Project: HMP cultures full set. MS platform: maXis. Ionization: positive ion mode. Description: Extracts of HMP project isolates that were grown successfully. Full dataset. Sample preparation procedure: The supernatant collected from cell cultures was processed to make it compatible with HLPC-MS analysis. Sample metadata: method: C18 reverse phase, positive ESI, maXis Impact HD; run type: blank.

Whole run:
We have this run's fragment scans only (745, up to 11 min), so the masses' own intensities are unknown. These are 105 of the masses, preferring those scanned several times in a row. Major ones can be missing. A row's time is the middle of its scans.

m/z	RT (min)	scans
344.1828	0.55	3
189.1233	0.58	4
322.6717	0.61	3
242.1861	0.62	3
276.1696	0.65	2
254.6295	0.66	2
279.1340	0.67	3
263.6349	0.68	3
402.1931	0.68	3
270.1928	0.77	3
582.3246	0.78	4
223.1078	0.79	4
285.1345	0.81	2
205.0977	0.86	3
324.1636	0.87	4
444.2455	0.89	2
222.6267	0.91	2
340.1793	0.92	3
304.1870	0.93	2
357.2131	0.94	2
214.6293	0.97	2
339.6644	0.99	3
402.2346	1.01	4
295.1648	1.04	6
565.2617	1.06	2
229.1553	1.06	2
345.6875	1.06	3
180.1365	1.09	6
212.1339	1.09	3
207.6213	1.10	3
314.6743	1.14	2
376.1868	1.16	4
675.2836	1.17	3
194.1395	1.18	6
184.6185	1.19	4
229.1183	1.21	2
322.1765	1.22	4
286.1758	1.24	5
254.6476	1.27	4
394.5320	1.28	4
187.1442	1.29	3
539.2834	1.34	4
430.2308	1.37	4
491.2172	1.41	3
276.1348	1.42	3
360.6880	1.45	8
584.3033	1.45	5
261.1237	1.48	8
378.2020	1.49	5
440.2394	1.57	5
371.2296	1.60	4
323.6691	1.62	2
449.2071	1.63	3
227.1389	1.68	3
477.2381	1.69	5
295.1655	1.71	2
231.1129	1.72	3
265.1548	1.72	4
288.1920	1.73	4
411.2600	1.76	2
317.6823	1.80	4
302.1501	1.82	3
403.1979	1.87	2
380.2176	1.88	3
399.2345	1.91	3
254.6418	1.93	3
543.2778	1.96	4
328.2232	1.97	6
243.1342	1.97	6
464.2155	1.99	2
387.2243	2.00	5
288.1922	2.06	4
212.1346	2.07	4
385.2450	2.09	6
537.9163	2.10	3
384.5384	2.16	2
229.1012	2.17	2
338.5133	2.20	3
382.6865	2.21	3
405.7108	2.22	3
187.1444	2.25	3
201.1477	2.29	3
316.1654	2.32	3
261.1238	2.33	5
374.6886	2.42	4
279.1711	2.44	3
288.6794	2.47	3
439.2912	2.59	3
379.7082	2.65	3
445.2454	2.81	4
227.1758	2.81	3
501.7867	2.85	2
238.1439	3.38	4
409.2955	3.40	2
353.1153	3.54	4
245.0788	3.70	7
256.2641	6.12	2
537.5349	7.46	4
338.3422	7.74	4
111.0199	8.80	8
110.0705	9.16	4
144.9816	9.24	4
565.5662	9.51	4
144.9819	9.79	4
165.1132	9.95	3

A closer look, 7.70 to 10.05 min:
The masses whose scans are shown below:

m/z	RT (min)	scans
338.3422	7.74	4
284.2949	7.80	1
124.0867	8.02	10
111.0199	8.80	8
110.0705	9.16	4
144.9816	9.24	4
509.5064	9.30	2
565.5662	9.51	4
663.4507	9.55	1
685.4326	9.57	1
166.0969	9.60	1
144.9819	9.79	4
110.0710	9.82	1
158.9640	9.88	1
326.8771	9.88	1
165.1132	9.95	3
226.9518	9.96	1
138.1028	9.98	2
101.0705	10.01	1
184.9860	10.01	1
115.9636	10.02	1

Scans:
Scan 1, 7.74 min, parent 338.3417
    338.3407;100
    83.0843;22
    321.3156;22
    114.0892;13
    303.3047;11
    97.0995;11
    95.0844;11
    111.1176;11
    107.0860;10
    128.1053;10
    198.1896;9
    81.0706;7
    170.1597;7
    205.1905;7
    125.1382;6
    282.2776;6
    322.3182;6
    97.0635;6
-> A weak lead: FA 22:1 amide, C22H43NO, [M+H]+.
Assigned peaks: 338.3407: precursor; 321.3156: C22H41O+ loss of NH3; 303.3047: C22H39+ loss of H2O + NH3; 282.2776: C18H36NO+ loss of C4H8; 111.1176: C8H15+; 107.0860: C8H11+; 97.0635: C6H9O+; 95.0844: C7H11+; 83.0843: C6H11+; 81.0706: C6H9+

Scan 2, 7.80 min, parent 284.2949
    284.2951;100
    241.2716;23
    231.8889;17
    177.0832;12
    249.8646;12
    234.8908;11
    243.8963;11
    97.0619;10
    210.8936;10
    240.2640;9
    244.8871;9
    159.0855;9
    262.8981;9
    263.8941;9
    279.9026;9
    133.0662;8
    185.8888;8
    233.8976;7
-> Ion formula probably C18H38NO+.

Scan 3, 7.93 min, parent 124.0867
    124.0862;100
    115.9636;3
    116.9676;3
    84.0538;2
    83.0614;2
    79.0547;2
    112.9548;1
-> The ion is C6H10N3+. A better scan would help confirm this.

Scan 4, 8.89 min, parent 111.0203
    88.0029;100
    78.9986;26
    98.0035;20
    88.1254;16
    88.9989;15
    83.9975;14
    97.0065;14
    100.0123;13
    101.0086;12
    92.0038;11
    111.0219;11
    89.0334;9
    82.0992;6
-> Ion formula probably C2H8O3P+. A better scan would help confirm this. Much of the strong signal is not assigned to this ion.

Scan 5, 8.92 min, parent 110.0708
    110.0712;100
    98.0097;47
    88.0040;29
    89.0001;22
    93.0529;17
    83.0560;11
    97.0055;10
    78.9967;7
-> Ion formula probably C5H8N3+. A better scan would help confirm this.

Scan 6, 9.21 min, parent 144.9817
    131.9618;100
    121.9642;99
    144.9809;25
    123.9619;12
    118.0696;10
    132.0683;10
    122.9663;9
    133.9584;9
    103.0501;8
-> Reads as inorganic or metal-containing ion.

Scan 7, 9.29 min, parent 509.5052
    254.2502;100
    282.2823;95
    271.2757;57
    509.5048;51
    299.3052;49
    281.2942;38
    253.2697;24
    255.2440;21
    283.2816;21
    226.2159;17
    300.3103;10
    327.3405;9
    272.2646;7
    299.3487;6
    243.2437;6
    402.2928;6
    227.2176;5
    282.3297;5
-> The ion is C32H65N2O2+. A better scan would help confirm this.

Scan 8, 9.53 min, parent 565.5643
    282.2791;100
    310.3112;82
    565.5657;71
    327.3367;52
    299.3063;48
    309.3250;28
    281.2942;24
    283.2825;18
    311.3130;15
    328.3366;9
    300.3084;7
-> [M+H]+ of C36H72N2O2; probably N-[2-(hexadecanoylamino)ethyl]octadecanamide, CCCCCCCCCCCCCCCCCC(=O)NCCNC(=O)CCCCCCCCCCCCCCC or a near isomer.
Assigned peaks: 565.5657: precursor; 327.3367: C20H43N2O+; 310.3112: C20H40NO+; 309.3250: C20H41N2+; 299.3063: C18H39N2O+; 282.2791: C18H36NO+; 281.2942: C18H37N2+

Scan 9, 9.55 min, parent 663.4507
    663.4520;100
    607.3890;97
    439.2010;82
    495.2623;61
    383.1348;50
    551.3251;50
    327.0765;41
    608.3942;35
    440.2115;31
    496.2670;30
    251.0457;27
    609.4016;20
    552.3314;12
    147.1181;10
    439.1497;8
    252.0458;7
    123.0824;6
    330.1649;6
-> Tentative: Tris(2,4-di-tert-butylphenyl)phosphate (C42H63O4P, [M+H]+), CC(C)(C)c1ccc(OP(=O)(Oc2ccc(C(C)(C)C)cc2C(C)(C)C)Oc2ccc(C(C)(C)C)cc2C(C)(C)C)c(C(C)(C)C)c1, or a close isomer.
Assigned peaks: 663.4520: precursor; 609.4016: C38H58O4P+ loss of C4H6; 607.3890: C38H56O4P+ loss of C4H8; 551.3251: C34H48O4P+; 440.2115: C26H33O4P+•; 439.2010: C26H32O4P+; 327.0765: C18H16O4P+

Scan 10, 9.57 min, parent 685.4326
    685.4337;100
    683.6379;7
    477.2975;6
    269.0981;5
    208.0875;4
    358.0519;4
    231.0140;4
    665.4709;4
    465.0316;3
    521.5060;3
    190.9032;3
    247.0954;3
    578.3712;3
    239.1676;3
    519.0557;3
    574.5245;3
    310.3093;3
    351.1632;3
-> Elutes with scan 9, and the two masses fit one molecule, C42H63O4P, as [M+H]+ there and [M+Na]+ here. So this ion is probably C42H63NaO4P+.

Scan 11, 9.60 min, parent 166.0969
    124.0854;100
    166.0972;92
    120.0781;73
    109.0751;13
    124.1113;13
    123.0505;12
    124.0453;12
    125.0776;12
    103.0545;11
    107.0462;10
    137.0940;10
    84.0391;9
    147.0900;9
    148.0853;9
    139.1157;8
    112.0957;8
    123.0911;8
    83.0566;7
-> Ion C8H12N3O+, likely [M+H]+ of C8H11N3O; structure open. A better scan would help confirm this.
Assigned peaks: 166.0972: precursor; 148.0853: C8H10N3+ loss of H2O; 137.0940: C7H11N3+•; 124.0854: C6H10N3+ loss of C2H2O; 123.0911: C7H11N2+ loss of HNCO; 109.0751: C6H9N2+ loss of C2H3NO; 107.0462: C5H5N3+•

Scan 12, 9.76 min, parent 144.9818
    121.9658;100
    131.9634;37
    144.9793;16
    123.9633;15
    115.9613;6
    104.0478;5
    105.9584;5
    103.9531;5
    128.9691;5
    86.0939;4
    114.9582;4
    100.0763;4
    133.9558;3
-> Reads as inorganic or metal-containing ion.

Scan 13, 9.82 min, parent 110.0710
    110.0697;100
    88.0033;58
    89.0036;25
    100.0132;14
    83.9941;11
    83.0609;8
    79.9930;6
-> The ion is C5H8N3+. A better scan would help confirm this.

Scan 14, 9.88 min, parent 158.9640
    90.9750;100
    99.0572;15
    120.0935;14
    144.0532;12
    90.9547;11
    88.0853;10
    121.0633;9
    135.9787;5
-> Reads as salt cluster ion. A better scan would help confirm this.

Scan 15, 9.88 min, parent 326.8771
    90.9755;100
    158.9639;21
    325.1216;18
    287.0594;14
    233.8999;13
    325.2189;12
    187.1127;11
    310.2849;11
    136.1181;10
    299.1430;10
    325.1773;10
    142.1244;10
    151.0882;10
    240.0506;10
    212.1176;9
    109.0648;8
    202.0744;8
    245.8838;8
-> Probably not a sample metabolite as such: salt cluster ion, C2H4O4Cl2F3Na3K+. A better scan would help confirm this.

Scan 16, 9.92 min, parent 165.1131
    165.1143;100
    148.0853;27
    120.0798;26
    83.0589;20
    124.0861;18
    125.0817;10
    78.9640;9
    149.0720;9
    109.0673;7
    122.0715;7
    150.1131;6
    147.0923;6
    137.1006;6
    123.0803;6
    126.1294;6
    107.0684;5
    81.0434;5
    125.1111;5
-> The ion is C8H13N4+.

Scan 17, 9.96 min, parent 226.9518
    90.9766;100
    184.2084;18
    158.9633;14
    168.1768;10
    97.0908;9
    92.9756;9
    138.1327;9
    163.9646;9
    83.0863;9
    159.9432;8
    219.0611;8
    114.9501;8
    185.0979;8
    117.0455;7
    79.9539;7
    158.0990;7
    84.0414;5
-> Reads as salt cluster ion. A better scan would help confirm this.

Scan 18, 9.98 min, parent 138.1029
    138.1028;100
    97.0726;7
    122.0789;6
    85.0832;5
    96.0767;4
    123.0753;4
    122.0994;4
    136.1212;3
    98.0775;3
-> Ion formula probably C7H12N3+.

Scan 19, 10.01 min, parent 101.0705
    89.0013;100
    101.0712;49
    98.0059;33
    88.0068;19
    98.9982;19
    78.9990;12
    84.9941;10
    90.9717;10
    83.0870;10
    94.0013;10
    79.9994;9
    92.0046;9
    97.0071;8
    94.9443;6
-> Ion formula probably C4H9N2O+. A better scan would help confirm this. Much of the strong signal is not assigned to this ion.

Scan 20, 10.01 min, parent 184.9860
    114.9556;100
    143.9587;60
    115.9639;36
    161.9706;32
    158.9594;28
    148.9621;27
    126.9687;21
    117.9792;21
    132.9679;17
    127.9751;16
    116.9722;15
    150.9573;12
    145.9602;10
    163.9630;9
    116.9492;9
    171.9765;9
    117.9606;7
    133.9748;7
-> Reads as inorganic or metal-containing ion.

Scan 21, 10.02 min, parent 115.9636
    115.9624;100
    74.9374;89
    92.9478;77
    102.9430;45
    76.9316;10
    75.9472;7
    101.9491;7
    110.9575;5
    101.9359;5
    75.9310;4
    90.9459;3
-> Reads as inorganic or metal-containing ion.

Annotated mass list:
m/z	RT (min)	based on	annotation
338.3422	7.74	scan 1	tentatively FA 22:1 amide, C22H43NO [M+H]+, usually a lab contaminant
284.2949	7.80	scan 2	tentatively C18H38NO+
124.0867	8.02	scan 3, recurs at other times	probably C6H10N3+ (perhaps background, or a peak's tail)
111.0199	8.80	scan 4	tentatively C2H8O3P+ (the spectrum may be mixed)
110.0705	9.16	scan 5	tentatively C5H8N3+
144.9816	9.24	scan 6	probably an inorganic or metal-containing ion
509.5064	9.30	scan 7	probably C32H65N2O2+
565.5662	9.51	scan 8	likely N-[2-(hexadecanoylamino)ethyl]octadecanamide or an isomer, C36H72N2O2 [M+H]+, usually a lab contaminant
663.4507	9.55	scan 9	tentatively Tris(2,4-di-tert-butylphenyl)phosphate or an isomer, C42H63O4P [M+H]+, usually a lab contaminant
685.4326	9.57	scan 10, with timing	probably [M+Na]+ of the molecule that gives 663.4507 (tentatively Tris(2,4-di-tert-butylphenyl)phosphate or an isomer), usually a lab contaminant
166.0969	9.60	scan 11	probably C8H11N3O [M+H]+
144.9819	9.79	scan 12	probably an inorganic or metal-containing ion
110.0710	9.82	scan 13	probably C5H8N3+
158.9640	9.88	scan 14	probably a salt cluster ion
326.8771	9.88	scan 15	probably a salt cluster ion
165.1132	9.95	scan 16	probably C8H13N4+
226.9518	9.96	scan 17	probably a salt cluster ion
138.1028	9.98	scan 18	tentatively C7H12N3+
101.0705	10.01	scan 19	tentatively C4H9N2O+ (the spectrum may be mixed)
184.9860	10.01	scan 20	probably an inorganic or metal-containing ion
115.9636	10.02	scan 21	probably an inorganic or metal-containing ion

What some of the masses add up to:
- At 9.55 min, 2 masses probably come from one molecule, tentatively Tris(2,4-di-tert-butylphenyl)phosphate or an isomer (C42H63O4P), usually a lab contaminant: 663.4507 [M+H]+ and 685.4326 [M+Na]+.